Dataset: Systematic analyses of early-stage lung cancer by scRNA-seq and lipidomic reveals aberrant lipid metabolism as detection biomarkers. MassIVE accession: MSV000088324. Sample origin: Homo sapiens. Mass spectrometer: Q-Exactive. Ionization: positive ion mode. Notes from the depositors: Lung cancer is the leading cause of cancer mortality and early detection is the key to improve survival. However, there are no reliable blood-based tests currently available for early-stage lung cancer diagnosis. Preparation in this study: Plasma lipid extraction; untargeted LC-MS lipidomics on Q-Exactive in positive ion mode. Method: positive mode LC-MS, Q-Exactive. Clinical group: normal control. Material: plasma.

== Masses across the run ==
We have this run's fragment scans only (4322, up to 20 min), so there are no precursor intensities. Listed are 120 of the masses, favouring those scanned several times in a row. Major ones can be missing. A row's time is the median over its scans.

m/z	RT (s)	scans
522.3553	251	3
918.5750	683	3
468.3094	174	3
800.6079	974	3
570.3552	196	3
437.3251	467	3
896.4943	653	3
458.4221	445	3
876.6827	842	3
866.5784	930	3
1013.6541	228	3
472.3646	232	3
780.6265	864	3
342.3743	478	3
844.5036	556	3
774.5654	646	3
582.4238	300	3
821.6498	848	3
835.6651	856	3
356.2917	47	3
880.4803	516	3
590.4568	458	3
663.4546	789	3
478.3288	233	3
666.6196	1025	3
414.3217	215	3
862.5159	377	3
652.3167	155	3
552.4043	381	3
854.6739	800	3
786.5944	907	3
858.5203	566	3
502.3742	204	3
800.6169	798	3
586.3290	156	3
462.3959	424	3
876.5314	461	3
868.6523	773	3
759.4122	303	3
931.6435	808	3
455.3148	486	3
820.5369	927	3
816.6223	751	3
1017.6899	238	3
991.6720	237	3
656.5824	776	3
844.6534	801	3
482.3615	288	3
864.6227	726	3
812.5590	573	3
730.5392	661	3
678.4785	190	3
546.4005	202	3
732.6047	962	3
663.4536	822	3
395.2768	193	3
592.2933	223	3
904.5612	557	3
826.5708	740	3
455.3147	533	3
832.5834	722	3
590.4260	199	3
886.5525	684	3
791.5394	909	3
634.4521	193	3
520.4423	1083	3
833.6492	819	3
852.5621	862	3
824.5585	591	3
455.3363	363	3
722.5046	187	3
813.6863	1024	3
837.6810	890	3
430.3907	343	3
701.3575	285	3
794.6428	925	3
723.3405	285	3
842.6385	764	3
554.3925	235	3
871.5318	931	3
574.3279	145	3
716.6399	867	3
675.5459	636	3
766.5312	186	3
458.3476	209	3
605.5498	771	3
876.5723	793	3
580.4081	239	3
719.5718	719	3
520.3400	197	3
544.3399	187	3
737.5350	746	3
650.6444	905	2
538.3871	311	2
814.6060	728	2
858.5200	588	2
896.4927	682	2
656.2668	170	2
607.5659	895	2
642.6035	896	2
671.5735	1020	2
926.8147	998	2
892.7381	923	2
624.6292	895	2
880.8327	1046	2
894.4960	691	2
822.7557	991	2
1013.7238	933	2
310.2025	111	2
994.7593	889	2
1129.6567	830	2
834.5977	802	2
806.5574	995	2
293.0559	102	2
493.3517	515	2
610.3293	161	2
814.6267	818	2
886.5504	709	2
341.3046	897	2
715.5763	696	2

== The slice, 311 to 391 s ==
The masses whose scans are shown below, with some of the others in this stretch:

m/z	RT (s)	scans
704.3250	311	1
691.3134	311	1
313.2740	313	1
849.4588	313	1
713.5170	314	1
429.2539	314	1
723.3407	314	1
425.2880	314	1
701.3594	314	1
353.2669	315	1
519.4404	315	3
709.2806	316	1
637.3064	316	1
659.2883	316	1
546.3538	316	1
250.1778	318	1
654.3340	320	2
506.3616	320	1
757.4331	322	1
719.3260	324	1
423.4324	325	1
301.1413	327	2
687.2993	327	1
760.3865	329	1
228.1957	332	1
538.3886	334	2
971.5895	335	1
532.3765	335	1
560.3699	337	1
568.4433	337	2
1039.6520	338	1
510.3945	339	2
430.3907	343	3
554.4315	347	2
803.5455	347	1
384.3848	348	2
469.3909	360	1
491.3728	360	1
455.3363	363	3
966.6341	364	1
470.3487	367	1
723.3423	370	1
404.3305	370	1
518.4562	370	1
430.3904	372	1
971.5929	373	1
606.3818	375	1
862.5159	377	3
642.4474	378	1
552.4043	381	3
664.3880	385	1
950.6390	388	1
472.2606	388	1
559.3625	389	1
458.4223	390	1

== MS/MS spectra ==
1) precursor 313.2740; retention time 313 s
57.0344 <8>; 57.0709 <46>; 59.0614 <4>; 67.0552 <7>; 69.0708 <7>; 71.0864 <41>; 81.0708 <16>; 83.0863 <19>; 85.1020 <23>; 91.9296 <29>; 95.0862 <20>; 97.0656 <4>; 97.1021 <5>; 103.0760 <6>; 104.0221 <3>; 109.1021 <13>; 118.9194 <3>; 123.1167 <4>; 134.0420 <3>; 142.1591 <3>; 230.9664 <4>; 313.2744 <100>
Probably MG 16:0, C19H38O4, as [M+H-H2O]+.
Peak assignments: 313.2744 C19H37O3+ (precursor); 123.1167 C9H15+; 109.1021 C8H13+; 103.0760 C5H11O2+; 97.1021 C7H13+; 97.0656 C6H9O+; 95.0862 C7H11+; 85.1020 C6H13+; 83.0863 C6H11+; 81.0708 C6H9+; 71.0864 C5H11+; 69.0708 C5H9+; 67.0552 C5H7+; 57.0709 C4H9+; 57.0344 C3H5O+

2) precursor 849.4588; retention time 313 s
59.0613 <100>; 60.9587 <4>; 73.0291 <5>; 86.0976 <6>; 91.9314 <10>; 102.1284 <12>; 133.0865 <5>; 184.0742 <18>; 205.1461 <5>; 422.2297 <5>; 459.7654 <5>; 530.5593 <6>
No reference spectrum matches. No formula scored well. Fragments with one fitting formula: 102.1284 C6H16N+, 86.0976 C5H12N+, 59.0613 C2H7N2+.

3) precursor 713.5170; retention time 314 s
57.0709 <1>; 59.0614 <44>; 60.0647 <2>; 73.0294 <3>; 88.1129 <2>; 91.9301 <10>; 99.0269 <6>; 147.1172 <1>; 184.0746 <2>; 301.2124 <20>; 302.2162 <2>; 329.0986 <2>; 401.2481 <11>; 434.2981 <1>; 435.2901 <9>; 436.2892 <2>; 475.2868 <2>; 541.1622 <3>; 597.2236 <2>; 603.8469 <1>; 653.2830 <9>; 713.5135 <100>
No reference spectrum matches. No formula scored well. Fragments with one fitting formula: 73.0294 C3H5O2+, 59.0614 C2H7N2+.

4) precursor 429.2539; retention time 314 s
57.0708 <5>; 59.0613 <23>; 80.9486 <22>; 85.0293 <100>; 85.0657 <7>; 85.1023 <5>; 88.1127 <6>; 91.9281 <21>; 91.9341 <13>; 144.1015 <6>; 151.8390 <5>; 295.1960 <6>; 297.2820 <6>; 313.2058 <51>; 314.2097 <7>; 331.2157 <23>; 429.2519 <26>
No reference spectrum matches. No formula scored well. Fragments with one fitting formula: 88.1127 C5H14N+, 85.1023 C6H13+, 85.0293 C4H5O2+, 59.0613 C2H7N2+, 57.0708 C4H9+.

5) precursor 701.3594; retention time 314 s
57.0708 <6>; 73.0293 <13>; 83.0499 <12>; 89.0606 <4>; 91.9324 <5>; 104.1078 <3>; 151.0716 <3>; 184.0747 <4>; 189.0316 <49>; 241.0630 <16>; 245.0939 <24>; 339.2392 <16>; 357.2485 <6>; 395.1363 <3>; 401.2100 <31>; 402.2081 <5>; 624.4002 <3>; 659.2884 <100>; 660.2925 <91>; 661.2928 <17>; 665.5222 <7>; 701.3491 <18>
Tentative composition C35H59O10P2+. This scan alone may not settle the call. Much of the strong signal is not assigned to this ion.

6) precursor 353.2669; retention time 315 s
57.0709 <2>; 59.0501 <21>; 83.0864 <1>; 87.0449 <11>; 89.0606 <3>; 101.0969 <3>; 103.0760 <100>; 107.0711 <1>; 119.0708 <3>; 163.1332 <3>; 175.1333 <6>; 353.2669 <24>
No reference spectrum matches. Candidate ion formulas, none certain: C21H37O4+, score 0.48. Fragments with one fitting formula: 87.0449 C4H7O2+, 59.0501 C3H7O+.

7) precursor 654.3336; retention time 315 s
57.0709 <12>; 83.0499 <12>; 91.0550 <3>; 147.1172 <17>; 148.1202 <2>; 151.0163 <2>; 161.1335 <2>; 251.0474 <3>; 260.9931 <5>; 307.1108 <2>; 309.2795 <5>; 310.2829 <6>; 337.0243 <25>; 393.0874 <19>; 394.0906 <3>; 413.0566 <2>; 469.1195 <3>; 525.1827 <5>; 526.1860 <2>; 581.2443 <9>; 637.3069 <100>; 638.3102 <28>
Tentatively CC(C)(C)c1ccc(OP2(=O)OCC3(CO2)COP(=O)(Oc2ccc(C(C)(C)C)cc2C(C)(C)C)OC3)c(C(C)(C)C)c1 (C33H50O8P2, [M+NH4]+).
Ranked candidates for C33H50O8P2 [M+NH4]+: CC(C)(C)c1ccc(OP2(=O)OCC3(CO2)COP(=O)(Oc2ccc(C(C)(C)C)cc2C(C)(C)C)OC3)c(C(C)(C)C)c1: 0.62; not listed: 0.38
Peak assignments: 637.3069 C33H51O8P2+; 581.2443 C29H43O8P2+; 525.1827 C25H35O8P2+; 393.0874 C15H23O8P2+; 309.2795 C20H37O2+; 260.9931 C5H11O8P2+; 147.1172 C11H15+; 83.0499 C5H7O+; 57.0709 C4H9+

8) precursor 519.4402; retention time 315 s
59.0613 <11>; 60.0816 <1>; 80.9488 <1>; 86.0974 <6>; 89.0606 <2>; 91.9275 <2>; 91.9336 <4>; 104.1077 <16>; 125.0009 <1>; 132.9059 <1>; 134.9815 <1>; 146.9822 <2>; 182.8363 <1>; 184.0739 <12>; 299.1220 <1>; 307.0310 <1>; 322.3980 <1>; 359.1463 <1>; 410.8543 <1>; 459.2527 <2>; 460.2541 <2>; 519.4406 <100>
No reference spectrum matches. No formula scored well. Fragments with one fitting formula: 104.1077 C5H14NO+, 89.0606 C4H9O2+, 86.0974 C5H12N+, 60.0816 C3H10N+, 59.0613 C2H7N2+.

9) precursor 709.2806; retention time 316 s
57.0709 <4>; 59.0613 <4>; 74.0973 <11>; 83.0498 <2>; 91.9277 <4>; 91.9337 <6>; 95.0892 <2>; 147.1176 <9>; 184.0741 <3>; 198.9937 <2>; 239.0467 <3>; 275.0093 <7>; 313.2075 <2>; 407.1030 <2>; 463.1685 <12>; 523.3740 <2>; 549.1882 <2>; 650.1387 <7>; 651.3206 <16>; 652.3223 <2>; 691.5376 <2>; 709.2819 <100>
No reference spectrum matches. No formula scored well. Fragments with one fitting formula: 147.1176 C11H15+, 74.0973 C4H12N+, 59.0613 C2H7N2+, 57.0709 C4H9+.

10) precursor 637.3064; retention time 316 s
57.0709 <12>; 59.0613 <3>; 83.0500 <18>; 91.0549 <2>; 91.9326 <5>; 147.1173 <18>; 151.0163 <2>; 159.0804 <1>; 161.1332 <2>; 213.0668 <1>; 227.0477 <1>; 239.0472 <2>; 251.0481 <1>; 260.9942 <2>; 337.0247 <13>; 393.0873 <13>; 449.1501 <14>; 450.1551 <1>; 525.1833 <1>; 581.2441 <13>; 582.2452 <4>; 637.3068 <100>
Comes out with scan 7, and together they fit one molecule, C33H50O8P2, as [M+NH4]+ there and [M+H]+ here. So this ion is probably C33H51O8P2+.
Peak assignments: 637.3068 C33H51O8P2+ (precursor); 581.2441 C29H43O8P2+; 525.1833 C25H35O8P2+; 449.1501 C19H31O8P2+; 393.0873 C15H23O8P2+; 227.0477 C10H12O4P+; 161.1332 C12H17+; 159.0804 C11H11O+; 151.0163 C4H8O4P+; 147.1173 C11H15+; 91.0549 C7H7+; 83.0500 C5H7O+; 57.0709 C4H9+

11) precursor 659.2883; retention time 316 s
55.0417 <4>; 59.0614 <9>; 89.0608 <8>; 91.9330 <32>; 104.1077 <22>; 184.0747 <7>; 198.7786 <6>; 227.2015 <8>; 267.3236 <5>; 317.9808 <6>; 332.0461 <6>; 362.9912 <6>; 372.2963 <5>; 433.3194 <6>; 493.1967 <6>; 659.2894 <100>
Elutes with scan 7, and together they fit one molecule, C33H50O8P2, as [M+NH4]+ there and [M+Na]+ here. So this ion is probably C33H50NaO8P2+.

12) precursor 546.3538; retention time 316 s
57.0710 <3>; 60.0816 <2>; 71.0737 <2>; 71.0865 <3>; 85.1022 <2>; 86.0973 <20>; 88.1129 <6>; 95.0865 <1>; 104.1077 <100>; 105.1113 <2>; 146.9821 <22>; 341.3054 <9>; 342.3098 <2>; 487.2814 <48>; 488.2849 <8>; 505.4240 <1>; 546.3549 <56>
C26H54NNaO7P+; most likely C26H54NO7P as [M+Na]+. No structure assigned. Class: Glycerophospholipids.
Peak assignments: 546.3549 C26H54NNaO7P+ (precursor); 487.2814 C23H45NaO7P+; 341.3054 C21H41O3+; 146.9821 C2H5NaO4P+; 104.1077 C5H14NO+; 88.1129 C5H14N+; 86.0973 C5H12N+

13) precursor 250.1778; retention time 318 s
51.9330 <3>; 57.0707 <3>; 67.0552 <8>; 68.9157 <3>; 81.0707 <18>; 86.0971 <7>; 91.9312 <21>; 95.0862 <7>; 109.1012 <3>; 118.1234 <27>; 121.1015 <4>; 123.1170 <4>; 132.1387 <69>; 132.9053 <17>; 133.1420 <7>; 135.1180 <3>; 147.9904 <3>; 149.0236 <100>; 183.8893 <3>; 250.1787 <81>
The ion is C13H25NNaO2+. This ion alone may not settle the call.

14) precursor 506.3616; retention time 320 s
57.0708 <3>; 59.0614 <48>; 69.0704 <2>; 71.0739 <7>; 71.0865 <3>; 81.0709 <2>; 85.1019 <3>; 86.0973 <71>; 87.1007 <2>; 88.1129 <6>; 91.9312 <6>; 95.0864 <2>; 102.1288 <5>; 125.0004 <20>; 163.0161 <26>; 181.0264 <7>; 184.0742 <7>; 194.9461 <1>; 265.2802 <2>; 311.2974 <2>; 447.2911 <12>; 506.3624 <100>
Tentative composition C26H53NO6P+. Class: Glycerophospholipids. This scan alone may not settle the call.
Peak assignments: 506.3624 C26H53NO6P+ (precursor); 447.2911 C23H44O6P+; 184.0742 C5H15NO4P+; 181.0264 C5H10O5P+; 163.0161 C5H8O4P+; 125.0004 C2H6O4P+; 102.1288 C6H16N+; 88.1129 C5H14N+; 86.0973 C5H12N+; 57.0708 C4H9+

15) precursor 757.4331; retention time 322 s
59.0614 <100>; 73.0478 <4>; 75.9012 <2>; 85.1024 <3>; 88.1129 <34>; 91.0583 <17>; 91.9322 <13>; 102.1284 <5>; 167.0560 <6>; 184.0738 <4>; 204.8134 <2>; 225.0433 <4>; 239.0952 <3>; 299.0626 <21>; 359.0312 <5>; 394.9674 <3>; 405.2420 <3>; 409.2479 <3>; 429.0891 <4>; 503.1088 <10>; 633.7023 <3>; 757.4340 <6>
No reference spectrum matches. No formula scored well. Fragments with one fitting formula: 102.1284 C6H16N+, 88.1129 C5H14N+, 59.0614 C2H7N2+.

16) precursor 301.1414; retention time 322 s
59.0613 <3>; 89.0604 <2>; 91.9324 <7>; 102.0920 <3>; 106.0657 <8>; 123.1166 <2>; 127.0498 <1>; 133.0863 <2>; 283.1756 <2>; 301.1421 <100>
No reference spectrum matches. No formula scored well. Fragments with one fitting formula: 106.0657 C7H8N+, 89.0604 C4H9O2+, 59.0613 C2H7N2+.

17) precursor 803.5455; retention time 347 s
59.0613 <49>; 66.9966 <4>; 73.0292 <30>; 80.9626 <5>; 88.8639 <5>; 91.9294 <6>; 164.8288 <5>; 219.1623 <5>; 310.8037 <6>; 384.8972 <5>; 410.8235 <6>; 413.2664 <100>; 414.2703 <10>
The ion is C48H76NaO8+.
Peak assignments: 413.2664 C24H38NaO4+; 219.1623 C11H23O4+; 73.0292 C3H5O2+

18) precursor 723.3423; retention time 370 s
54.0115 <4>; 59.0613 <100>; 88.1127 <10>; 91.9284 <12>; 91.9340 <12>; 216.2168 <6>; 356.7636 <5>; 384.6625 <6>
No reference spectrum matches. No formula scored well. Fragments with one fitting formula: 88.1127 C5H14N+, 59.0613 C2H7N2+.

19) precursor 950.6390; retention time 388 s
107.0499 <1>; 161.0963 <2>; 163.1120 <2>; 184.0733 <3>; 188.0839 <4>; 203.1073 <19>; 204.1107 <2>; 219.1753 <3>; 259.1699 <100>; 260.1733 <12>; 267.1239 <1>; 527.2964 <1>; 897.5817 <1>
Tentative composition C56H88NO11+.
Peak assignments: 259.1699 C17H23O2+; 203.1073 C13H15O2+

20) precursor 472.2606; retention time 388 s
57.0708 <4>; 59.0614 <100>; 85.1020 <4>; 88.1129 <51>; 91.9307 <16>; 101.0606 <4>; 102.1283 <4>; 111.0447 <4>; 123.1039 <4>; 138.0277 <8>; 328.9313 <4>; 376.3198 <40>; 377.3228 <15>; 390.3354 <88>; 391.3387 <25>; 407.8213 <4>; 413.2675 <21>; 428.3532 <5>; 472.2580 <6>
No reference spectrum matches. No formula scored well. Fragments with one fitting formula: 88.1129 C5H14N+, 59.0614 C2H7N2+.

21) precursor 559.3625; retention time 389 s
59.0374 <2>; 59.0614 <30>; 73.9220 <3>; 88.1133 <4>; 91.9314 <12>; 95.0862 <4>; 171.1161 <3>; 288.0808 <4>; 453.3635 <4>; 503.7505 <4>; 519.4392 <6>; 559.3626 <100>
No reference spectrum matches. No formula scored well. Fragments with one fitting formula: 95.0862 C7H11+, 88.1133 C5H14N+, 59.0614 C2H7N2+.

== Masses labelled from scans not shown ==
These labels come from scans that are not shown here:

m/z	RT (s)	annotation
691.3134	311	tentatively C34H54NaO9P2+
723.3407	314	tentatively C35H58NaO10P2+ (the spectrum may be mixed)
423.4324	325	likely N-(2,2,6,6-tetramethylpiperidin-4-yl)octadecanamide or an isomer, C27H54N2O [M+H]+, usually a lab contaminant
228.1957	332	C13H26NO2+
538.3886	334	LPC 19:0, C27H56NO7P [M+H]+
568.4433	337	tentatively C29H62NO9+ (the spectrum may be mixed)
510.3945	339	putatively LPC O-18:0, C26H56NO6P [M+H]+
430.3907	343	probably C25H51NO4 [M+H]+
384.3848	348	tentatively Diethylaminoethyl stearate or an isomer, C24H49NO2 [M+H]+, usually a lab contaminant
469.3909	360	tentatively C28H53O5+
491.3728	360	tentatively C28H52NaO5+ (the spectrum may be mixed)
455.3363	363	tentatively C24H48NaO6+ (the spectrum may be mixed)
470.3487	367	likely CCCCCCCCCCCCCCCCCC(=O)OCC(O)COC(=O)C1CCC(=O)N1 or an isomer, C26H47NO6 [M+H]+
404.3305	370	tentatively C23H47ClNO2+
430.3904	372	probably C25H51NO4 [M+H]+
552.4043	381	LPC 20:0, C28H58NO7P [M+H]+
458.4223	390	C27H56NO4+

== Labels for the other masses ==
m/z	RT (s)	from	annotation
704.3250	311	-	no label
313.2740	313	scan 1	likely MG 16:0, C19H38O4 [M+H-H2O]+
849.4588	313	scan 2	no label
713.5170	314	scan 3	no label
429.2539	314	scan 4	no label
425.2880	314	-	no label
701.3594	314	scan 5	tentatively C35H59O10P2+ (the spectrum may be mixed)
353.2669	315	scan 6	no label
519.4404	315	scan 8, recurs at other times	no label (perhaps background, or a peak's tail)
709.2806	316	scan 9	no label
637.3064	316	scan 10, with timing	probably [M+H]+ of the molecule that gives 654.3340 (C33H50O8P2), usually a lab contaminant
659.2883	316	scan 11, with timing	probably [M+Na]+ of the molecule that gives 654.3340 (C33H50O8P2), usually a lab contaminant
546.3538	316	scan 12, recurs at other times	probably C26H54NO7P [M+Na]+ (perhaps background, or a peak's tail)
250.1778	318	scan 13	probably C13H25NNaO2+
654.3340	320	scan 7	tentatively CC(C)(C)c1ccc(OP2(=O)OCC3(CO2)COP(=O)(Oc2ccc(C(C)(C)C)cc2C(C)(C)C)OC3)c(C(C)(C)C)c1, C33H50O8P2 [M+NH4]+, usually a lab contaminant
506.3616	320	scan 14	tentatively C26H53NO6P+
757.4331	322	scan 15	no label
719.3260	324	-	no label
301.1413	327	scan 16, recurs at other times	no label (perhaps background, or a peak's tail)
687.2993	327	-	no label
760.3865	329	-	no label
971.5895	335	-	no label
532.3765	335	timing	probably [M+Na]+ of the molecule that gives 510.3945 (putatively LPC O-18:0)
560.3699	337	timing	probably [M+Na]+ of the molecule that gives 538.3886 (LPC 19:0)
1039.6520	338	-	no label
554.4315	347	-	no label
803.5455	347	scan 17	C48H76NaO8+
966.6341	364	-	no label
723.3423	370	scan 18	no label
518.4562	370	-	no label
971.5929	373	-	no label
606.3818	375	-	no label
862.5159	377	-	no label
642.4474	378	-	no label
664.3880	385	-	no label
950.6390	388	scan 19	tentatively C56H88NO11+
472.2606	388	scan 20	no label
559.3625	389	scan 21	no label

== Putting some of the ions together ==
- At 320 s, 3 masses probably come from one molecule, tentatively CC(C)(C)c1ccc(OP2(=O)OCC3(CO2)COP(=O)(Oc2ccc(C(C)(C)C)cc2C(C)(C)C)OC3)c(C(C)(C)C)c1 (C33H50O8P2), usually a lab contaminant: 654.3340 [M+NH4]+, 637.3064 [M+H]+ and 659.2883 [M+Na]+.
- At 334 s, 2 masses probably come from one molecule, LPC 19:0 (C27H56NO7P): 538.3886 [M+H]+ and 560.3699 [M+Na]+.
- At 339 s, 2 masses probably come from one molecule, putatively LPC O-18:0 (C26H56NO6P): 510.3945 [M+H]+ and 532.3765 [M+Na]+.